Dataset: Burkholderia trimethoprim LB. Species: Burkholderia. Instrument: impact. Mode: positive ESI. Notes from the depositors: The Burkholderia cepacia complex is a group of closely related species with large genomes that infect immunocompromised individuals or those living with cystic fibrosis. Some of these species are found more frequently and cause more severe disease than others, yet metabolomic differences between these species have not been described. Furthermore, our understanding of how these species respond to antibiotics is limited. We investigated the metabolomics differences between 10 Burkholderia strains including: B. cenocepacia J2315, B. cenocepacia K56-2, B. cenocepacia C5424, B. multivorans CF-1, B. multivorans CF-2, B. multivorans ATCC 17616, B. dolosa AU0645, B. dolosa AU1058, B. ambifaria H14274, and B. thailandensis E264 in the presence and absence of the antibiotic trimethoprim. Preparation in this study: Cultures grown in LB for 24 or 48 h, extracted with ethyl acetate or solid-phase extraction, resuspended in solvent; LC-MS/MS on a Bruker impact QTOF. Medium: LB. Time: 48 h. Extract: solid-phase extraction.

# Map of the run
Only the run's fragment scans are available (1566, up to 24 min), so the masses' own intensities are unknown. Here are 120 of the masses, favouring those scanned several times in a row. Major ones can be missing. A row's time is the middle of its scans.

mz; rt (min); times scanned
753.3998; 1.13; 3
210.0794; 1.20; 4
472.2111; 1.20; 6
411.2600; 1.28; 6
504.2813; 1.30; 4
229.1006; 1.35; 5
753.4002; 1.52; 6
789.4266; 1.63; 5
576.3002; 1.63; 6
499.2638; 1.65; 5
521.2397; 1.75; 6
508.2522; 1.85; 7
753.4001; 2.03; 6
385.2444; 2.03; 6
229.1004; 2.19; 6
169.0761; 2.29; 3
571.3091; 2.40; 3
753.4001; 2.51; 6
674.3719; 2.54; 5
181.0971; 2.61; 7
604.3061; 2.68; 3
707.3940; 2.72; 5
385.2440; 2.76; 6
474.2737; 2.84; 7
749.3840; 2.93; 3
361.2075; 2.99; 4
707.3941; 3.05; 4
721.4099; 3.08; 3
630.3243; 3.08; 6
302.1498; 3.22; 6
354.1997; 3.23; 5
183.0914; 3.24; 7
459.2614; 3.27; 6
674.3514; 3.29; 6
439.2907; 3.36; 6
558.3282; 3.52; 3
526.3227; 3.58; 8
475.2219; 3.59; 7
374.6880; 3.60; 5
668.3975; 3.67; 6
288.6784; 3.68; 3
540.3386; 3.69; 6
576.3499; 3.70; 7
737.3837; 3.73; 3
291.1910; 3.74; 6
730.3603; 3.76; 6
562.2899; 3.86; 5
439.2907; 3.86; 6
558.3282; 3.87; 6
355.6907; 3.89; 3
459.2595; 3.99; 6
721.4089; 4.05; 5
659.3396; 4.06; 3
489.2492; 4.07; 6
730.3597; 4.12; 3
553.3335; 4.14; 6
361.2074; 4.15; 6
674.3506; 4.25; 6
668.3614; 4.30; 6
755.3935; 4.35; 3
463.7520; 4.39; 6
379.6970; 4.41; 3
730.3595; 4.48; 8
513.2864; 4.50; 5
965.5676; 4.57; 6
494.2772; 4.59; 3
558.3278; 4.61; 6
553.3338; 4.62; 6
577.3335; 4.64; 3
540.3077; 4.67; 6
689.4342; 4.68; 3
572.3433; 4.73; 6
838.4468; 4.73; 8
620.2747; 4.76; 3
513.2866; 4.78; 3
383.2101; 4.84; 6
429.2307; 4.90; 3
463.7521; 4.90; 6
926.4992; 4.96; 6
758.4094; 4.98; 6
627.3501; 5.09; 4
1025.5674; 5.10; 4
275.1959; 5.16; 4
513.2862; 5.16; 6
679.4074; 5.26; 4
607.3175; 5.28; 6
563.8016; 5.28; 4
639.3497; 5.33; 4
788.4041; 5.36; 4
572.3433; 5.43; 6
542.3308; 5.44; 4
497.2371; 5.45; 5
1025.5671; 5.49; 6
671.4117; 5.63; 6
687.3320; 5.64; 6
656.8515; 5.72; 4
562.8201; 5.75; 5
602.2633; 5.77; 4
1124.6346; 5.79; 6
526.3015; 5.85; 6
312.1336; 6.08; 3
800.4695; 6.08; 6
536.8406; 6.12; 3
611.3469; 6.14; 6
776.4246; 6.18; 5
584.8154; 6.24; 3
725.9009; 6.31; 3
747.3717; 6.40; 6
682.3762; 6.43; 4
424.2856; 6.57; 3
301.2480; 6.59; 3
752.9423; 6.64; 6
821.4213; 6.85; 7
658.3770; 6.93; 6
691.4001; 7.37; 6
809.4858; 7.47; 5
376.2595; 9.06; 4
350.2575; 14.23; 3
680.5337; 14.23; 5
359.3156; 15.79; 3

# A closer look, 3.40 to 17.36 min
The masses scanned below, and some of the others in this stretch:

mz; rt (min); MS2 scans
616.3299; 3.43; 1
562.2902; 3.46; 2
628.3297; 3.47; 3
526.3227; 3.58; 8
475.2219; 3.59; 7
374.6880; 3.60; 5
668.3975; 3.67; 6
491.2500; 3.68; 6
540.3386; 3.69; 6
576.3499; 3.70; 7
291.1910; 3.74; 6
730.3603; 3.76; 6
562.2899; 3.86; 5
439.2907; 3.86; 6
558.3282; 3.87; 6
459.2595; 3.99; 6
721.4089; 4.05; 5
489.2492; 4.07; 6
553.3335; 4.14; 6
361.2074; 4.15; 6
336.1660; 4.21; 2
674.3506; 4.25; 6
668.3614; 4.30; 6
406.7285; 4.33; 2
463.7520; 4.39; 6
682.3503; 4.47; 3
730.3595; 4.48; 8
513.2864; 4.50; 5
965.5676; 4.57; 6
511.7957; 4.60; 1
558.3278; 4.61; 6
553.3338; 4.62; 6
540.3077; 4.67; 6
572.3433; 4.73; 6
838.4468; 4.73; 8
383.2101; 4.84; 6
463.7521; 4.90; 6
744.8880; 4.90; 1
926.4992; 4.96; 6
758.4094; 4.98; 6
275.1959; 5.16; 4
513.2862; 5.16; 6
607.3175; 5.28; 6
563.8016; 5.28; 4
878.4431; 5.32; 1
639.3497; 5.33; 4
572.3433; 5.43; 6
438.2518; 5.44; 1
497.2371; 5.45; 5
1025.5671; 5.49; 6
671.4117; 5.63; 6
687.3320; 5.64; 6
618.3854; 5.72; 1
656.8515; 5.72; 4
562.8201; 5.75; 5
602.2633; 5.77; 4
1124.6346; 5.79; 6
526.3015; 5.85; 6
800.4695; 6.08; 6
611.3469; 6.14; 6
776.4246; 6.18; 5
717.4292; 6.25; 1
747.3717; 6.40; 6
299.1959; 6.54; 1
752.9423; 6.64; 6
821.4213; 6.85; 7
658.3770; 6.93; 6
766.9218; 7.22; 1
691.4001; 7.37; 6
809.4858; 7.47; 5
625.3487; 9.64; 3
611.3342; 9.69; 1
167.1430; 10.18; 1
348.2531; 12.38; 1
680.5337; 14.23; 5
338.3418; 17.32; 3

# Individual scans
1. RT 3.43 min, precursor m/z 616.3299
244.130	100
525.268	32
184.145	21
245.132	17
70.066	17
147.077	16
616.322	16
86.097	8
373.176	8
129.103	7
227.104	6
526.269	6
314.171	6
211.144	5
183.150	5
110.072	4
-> Mass differences fit C3H9NO2 to 525.268. By mass alone: 86.097 C5H12N+, 70.066 C4H8N+. No formula scored well. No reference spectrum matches.

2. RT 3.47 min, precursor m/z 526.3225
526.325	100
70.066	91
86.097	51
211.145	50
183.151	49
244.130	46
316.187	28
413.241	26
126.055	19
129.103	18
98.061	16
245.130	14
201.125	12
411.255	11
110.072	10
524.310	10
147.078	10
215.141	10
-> Likely formula C25H43N5O7 ([M+H]+, ion C25H44N5O7+). Confidence 0.93. Class: Polypeptides.
Fragment ions:
  70.066: C4H8N+
  86.097: C5H12N+
  98.061: C5H8NO+
  110.072: C5H8N3+
  126.055: C6H8NO2+
  129.103: C6H13N2O+
  215.141: C13H17N3+•
  244.130: C10H18N3O4+
  316.187: C14H26N3O5+
  526.325: C25H44N5O7+ precursor

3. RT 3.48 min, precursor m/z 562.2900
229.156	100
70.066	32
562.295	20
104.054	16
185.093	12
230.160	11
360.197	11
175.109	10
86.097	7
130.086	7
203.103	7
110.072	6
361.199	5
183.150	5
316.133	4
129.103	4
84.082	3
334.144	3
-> Likely formula C24H43N5O8S ([M+H]+, ion C24H44N5O8S+). Confidence 0.99.
Fragment ions:
  70.066: C4H8N+
  86.097: C5H12N+
  104.054: C4H10NS+
  110.072: C5H8N3+
  130.086: C6H12NO2+
  185.093: C8H13N2O3+
  203.103: C8H15N2O4+
  229.156: C11H21N2O3+
  316.133: C13H22N3O4S+
  562.295: C24H44N5O8S+ precursor

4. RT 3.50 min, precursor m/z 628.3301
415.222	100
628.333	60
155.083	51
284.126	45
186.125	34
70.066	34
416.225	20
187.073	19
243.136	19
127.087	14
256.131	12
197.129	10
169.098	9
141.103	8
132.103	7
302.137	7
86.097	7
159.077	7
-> Likely formula C27H45N7O10 ([M+H]+, ion C27H46N7O10+). Confidence 0.91. Class: Carboxylic acids and derivatives.
Fragment ions:
  70.066: C4H8N+
  86.097: C5H12N+
  127.087: C6H11N2O+
  132.103: C6H14NO2+
  141.103: C7H13N2O+
  159.077: C6H11N2O3+
  187.073: C8H7N6+
  197.129: C10H17N2O2+
  243.136: C12H15N6+
  256.131: C12H14N7+
  284.126: C13H14N7O+
  415.222: C23H31N2O5+
  628.333: C27H46N7O10+ precursor

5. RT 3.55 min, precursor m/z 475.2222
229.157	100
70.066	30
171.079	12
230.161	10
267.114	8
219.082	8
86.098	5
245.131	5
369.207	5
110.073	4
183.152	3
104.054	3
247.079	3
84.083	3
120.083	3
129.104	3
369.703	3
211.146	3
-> Likely formula C20H34N4O7S ([M+H]+, ion C20H35N4O7S+). Confidence 0.96.
Fragment ions:
  171.079: C10H9N3+•
  229.157: C14H19N3+•
  245.131: C11H21N2O2S+
Possible structures for C20H34N4O7S [M+H]+ (probability):
  CCC(C)C(NC(=O)C1CCCN1C(=O)C(CCSC)NC(=O)C(N)CC(=O)O)C(=O)O (in silico) 0.08
  CSCCC(NC(=O)C(N)CC(=O)O)C(=O)N1CCCC1C(=O)NC(CC(C)C)C(=O)O (in silico) 0.04
  none of these 0.88

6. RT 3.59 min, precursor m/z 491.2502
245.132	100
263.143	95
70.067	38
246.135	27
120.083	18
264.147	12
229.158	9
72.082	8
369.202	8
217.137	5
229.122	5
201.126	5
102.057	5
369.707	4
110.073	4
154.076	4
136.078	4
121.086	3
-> Likely formula C24H34N4O7 ([M+H]+, ion C24H35N4O7+). Confidence 0.96.
Fragment ions:
  229.122: C15H17O2+
  245.132: C19H17+
  263.143: C19H19O+
  369.202: C18H29N2O6+
Possible structures for C24H34N4O7 [M+H]+ (probability):
  CC(C)C(N)C(=O)NC(CCC(=O)O)C(=O)N1CCCC1C(=O)NC(Cc1ccccc1)C(=O)O (in silico) 0.12
  CCC(C)C(NC(=O)C(N)CC(=O)O)C(=O)N1CCCC1C(=O)NC(Cc1ccccc1)C(=O)O 0.05
  none of these 0.83

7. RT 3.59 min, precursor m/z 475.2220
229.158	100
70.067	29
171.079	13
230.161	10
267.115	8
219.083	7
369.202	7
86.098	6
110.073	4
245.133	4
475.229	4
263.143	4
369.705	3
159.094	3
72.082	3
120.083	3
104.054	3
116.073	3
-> Likely formula C20H34N4O7S ([M+H]+, ion C20H35N4O7S+). Confidence 0.95.
Fragment ions:
  171.079: C10H9N3+•
  229.158: C16H21O+
  369.202: C18H29N2O6+
Possible structures for C20H34N4O7S [M+H]+ (probability):
  CCC(C)C(NC(=O)C1CCCN1C(=O)C(CCSC)NC(=O)C(N)CC(=O)O)C(=O)O (in silico) 0.08
  CSCCC(NC(=O)C(N)CC(=O)O)C(=O)N1CCCC1C(=O)NC(CC(C)C)C(=O)O (in silico) 0.04
  none of these 0.88

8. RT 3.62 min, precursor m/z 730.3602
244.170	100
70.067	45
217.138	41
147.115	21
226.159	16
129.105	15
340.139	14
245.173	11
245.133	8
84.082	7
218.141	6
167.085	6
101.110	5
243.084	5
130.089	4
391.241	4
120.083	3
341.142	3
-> Likely formula C35H51N7O8S ([M+H]+, ion C35H52N7O8S+). Confidence 0.99.
Fragment ions:
  217.138: C10H21N2OS+
  226.159: C16H20N+
  244.170: C16H22NO+
  245.133: C19H17+

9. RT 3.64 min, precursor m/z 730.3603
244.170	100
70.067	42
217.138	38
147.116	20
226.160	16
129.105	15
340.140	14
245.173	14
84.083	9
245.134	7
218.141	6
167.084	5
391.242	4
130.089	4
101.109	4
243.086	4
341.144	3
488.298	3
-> Likely formula C35H51N7O8S ([M+H]+, ion C35H52N7O8S+). Confidence 0.99. Class: Carboxylic acids and derivatives.
Fragment ions:
  147.116: C11H15+
  167.084: C5H15N2O2S+
  226.160: C16H20N+
  244.170: C16H22NO+

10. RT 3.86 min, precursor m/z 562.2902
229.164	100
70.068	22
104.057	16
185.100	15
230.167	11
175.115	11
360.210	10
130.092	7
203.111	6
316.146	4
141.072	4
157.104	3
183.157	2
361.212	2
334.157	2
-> Composition C24H44N5O8S+; not identified further. A better scan would help confirm this.

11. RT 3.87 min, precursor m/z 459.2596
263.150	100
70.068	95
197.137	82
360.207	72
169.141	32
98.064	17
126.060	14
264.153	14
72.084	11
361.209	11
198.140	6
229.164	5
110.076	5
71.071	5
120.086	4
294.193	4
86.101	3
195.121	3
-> Composition C24H35N4O5+; not identified further. A better scan would help confirm this.

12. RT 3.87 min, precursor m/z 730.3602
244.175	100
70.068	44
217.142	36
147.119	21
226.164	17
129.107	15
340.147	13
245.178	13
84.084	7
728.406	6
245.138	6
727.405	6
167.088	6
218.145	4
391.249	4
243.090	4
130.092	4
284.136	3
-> Ion formula probably C35H52N7O8S+. A better scan would help confirm this.

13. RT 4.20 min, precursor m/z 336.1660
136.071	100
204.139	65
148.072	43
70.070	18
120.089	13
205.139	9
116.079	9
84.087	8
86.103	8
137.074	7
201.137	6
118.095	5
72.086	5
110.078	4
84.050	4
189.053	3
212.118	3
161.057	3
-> Ion formula probably C15H22N5O4+. Confidence 0.53.
Fragment ions:
  136.071: C3H10N3O3+
  148.072: C4H10N3O3+
  204.139: C13H18NO+

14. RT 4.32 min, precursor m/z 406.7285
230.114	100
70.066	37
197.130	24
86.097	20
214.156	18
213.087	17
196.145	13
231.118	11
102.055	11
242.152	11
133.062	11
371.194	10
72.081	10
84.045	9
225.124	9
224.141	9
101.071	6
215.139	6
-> By mass alone: 102.055 C4H8NO2+, 101.071 C4H9N2O+, 86.097 C5H12N+, 84.045 C4H6NO+, 72.081 C4H10N+, 70.066 C4H8N+. No formula scored well. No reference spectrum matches.

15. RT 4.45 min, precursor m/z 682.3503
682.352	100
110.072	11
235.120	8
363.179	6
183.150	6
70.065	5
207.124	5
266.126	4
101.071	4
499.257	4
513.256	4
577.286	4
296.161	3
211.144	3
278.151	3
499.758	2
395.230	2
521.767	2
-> Formula only (level 4): C38H44FN7O4, [M+H]+.
Fragment ions:
  70.065: C4H8N+
  101.071: C4H9N2O+
  183.150: C10H19N2O+
  211.144: C11H19N2O2+
  266.126: C8H17FN5O4+
  363.179: C16H23N6O4+
  395.230: C22H29N5O2+•
  499.257: C29H33N5O3+•
  682.352: C38H45FN7O4+ precursor

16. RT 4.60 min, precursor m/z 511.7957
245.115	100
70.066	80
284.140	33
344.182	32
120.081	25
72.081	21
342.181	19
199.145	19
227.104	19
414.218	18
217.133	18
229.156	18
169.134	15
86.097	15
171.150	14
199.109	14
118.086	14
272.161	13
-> By mass alone: 171.150 C9H19N2O+, 169.134 C9H17N2O+, 120.081 C8H10N+, 118.086 C5H12NO2+, 86.097 C5H12N+, 72.081 C4H10N+, 70.066 C4H8N+. No formula scored well. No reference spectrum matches.

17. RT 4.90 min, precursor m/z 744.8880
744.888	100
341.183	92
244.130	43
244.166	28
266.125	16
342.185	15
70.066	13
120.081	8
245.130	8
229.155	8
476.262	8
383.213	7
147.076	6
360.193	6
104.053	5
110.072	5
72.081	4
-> By mass alone: 147.076 C5H11N2O3+, 120.081 C8H10N+, 110.072 C5H8N3+, 70.066 C4H8N+. No formula scored well. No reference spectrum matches.

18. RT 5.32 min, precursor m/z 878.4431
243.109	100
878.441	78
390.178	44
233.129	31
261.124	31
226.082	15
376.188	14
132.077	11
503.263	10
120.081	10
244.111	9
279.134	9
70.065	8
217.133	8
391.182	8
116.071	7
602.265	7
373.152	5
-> Likely formula C43H59N9O11 ([M+H]+, ion C43H60N9O11+). Confidence 0.77.
Fragment ions:
  70.065: C4H8N+
  116.071: C5H10NO2+
  120.081: C8H10N+
  132.077: C4H10N3O2+
  217.133: C13H17N2O+
  226.082: C9H12N3O4+
  233.129: C13H17N2O2+
  243.109: C9H15N4O4+
  261.124: C14H17N2O3+
  878.441: C43H60N9O11+ precursor

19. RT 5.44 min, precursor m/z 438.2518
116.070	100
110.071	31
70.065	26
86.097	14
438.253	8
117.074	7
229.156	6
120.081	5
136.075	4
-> By mass alone: 116.070 C5H10NO2+, 110.071 C5H8N3+, 86.097 C5H12N+, 70.065 C4H8N+. No formula scored well. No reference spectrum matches.

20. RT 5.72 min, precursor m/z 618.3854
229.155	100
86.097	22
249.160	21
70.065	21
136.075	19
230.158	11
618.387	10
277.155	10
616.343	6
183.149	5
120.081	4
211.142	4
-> Likely formula C32H51N5O7 ([M+H]+, ion C32H52N5O7+). Confidence 0.99. Class: Polypeptides.
Fragment ions:
  70.065: C4H8N+
  86.097: C5H12N+
  136.075: C8H10NO+
  183.149: C10H19N2O+
  229.155: C11H21N2O3+
  249.160: C14H21N2O2+
  277.155: C15H21N2O3+
  618.387: C32H52N5O7+ precursor

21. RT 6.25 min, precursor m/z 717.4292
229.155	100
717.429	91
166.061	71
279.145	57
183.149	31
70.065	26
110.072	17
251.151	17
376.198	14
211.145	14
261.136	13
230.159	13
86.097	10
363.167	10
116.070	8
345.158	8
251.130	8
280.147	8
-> Composition C35H57N8O8+; not identified further. Confidence 0.95.
Fragment ions:
  70.065: C4H8N+
  86.097: C5H12N+
  110.072: C5H8N3+
  116.070: C5H10NO2+
  166.061: C7H8N3O2+
  183.149: C10H19N2O+
  211.145: C11H19N2O2+
  229.155: C11H21N2O3+
  251.130: C15H15N4+
  251.151: C12H19N4O2+
  279.145: C13H19N4O3+
  345.158: C18H17N8+
  376.198: C18H26N5O4+
  717.429: C35H57N8O8+ precursor

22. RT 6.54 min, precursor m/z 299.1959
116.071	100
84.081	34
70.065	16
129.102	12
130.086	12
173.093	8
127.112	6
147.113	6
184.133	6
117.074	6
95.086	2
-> Composition C15H27N2O4+; not identified further. Confidence 1.00.
Fragment ions:
  70.065: C4H8N+
  84.081: C5H10N+
  116.071: C5H10NO2+
  127.112: C8H15O+
  129.102: C6H13N2O+
  130.086: C6H12NO2+
  147.113: C6H15N2O2+
  173.093: C7H13N2O3+
  184.133: C10H18NO2+

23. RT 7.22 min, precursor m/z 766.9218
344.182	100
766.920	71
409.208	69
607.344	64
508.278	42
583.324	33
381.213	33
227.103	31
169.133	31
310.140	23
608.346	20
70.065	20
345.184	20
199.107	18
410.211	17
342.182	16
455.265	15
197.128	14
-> By mass alone: 169.133 C9H17N2O+, 70.065 C4H8N+. No formula scored well. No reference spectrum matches.

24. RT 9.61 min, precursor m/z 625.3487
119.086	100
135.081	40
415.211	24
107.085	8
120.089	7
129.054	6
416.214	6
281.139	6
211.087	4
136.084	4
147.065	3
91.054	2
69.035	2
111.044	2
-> By mass alone: 135.081 C9H11O+, 129.054 C6H9O3+, 119.086 C9H11+, 107.085 C8H11+. Ranked ion formulas (unconfirmed): C35H49N2O8+ 0.10. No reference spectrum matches.

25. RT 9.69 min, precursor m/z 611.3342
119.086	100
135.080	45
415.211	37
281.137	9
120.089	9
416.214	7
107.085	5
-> By mass alone: 119.086 C9H11+, 107.085 C8H11+. No formula scored well. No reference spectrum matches.

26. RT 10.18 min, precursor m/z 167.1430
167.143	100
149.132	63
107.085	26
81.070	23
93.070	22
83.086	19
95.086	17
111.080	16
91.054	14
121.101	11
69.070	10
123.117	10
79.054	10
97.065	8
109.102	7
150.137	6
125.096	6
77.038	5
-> Composition C11H19O+; not identified further. Confidence 1.00.
Fragment ions:
  69.070: C5H9+ loss of C6H10O
  77.038: C6H5+
  79.054: C6H7+ loss of C5H12O
  81.070: C6H9+ loss of C5H10O
  83.086: C6H11+ loss of C5H8O
  91.054: C7H7+
  93.070: C7H9+ loss of C4H10O
  95.086: C7H11+ loss of C4H8O
  97.065: C6H9O+ loss of C5H10
  107.085: C8H11+ loss of C3H8O
  109.102: C8H13+ loss of C3H6O
  111.080: C7H11O+ loss of C4H8
  121.101: C9H13+ loss of C2H6O
  123.117: C9H15+ loss of C2H4O
  125.096: C8H13O+ loss of C3H6
  149.132: C11H17+ loss of H2O
  167.143: C11H19O+ precursor

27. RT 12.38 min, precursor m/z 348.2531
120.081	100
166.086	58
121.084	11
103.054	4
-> Composition C21H34NO3+; not identified further. Confidence 1.00.
Fragment ions:
  103.054: C8H7+
  120.081: C8H10N+
  166.086: C9H12NO2+

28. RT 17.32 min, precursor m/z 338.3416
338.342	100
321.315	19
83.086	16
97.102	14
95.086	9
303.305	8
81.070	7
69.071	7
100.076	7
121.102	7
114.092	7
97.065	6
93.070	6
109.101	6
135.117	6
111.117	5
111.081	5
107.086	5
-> Composition C22H44NO+; not identified further. Confidence 1.00.
Fragment ions:
  69.071: C5H9+
  81.070: C6H9+
  83.086: C6H11+
  93.070: C7H9+
  95.086: C7H11+
  97.065: C6H9O+
  97.102: C7H13+
  100.076: C5H10NO+
  107.086: C8H11+
  109.101: C8H13+
  111.081: C7H11O+
  111.117: C8H15+
  114.092: C6H12NO+
  121.102: C9H13+
  135.117: C10H15+
  303.305: C22H39+ loss of H2O + NH3
  321.315: C22H41O+ loss of NH3
  338.342: C22H44NO+ precursor

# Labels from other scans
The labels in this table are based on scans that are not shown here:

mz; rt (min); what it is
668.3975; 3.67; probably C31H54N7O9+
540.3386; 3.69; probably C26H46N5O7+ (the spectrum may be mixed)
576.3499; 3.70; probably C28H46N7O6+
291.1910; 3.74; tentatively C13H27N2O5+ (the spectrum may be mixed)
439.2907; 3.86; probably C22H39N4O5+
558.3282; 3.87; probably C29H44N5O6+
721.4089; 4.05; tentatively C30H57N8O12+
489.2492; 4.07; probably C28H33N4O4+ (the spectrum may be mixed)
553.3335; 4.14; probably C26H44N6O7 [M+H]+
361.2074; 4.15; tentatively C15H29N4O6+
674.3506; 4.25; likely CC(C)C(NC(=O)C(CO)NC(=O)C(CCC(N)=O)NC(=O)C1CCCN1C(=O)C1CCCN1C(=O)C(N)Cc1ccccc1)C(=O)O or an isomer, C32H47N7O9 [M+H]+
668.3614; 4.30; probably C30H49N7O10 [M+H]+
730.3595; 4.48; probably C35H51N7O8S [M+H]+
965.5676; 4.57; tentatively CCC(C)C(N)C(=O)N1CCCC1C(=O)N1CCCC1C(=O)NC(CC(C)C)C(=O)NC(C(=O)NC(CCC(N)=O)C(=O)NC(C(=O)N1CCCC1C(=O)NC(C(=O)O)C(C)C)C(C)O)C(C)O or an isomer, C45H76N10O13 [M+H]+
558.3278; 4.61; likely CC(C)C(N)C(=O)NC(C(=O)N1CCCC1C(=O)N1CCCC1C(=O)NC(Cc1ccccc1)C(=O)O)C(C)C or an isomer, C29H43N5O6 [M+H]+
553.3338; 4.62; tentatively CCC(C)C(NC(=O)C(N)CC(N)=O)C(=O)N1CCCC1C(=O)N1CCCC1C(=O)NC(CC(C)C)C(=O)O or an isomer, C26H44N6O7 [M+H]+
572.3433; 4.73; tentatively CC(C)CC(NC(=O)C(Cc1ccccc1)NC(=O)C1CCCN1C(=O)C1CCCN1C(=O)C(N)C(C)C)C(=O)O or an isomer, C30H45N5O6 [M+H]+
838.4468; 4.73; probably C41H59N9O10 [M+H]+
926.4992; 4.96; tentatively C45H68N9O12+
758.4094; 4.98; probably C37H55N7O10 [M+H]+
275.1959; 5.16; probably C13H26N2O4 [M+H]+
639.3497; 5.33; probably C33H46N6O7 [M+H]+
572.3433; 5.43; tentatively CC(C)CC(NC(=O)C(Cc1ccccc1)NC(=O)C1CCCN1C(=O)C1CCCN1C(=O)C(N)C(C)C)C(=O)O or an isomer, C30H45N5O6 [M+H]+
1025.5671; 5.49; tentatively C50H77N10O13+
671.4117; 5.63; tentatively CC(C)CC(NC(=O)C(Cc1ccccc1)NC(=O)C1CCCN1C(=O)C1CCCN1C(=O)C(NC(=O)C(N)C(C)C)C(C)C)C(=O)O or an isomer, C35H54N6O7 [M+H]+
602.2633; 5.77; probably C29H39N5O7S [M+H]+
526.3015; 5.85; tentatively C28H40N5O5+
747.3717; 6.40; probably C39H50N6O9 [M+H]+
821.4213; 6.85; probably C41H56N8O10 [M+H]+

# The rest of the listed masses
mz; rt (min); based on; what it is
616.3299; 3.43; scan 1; unknown
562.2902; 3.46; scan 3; probably C24H43N5O8S [M+H]+
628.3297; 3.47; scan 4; probably C27H45N7O10 [M+H]+
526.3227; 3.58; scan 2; probably C25H43N5O7 [M+H]+
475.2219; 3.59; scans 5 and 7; probably C20H34N4O7S [M+H]+
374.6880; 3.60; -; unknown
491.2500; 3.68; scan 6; probably C24H34N4O7 [M+H]+
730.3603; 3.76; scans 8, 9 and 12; probably C35H51N7O8S [M+H]+
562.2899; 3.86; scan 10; probably C24H44N5O8S+
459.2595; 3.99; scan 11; probably C24H35N4O5+
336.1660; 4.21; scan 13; tentatively C15H22N5O4+
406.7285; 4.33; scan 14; unknown
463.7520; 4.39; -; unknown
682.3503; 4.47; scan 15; probably C38H44FN7O4 [M+H]+
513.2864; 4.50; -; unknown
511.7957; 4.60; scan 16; unknown
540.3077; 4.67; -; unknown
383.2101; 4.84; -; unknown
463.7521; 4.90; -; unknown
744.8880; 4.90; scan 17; unknown
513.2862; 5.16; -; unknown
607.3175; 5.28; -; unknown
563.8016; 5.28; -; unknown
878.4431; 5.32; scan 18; probably C43H59N9O11 [M+H]+
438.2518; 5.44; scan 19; unknown
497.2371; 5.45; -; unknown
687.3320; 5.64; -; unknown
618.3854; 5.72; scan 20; probably C32H51N5O7 [M+H]+
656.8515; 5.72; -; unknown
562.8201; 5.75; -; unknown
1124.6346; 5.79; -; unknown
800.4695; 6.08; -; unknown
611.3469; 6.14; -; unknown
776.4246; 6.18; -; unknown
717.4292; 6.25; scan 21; C35H57N8O8+
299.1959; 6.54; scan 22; C15H27N2O4+
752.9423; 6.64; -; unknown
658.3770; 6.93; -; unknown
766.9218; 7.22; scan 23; unknown
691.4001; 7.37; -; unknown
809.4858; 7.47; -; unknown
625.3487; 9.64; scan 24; unknown
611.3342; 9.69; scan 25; unknown
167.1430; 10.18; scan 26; C11H19O+
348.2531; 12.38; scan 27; C21H34NO3+
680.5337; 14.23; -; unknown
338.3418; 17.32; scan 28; C22H44NO+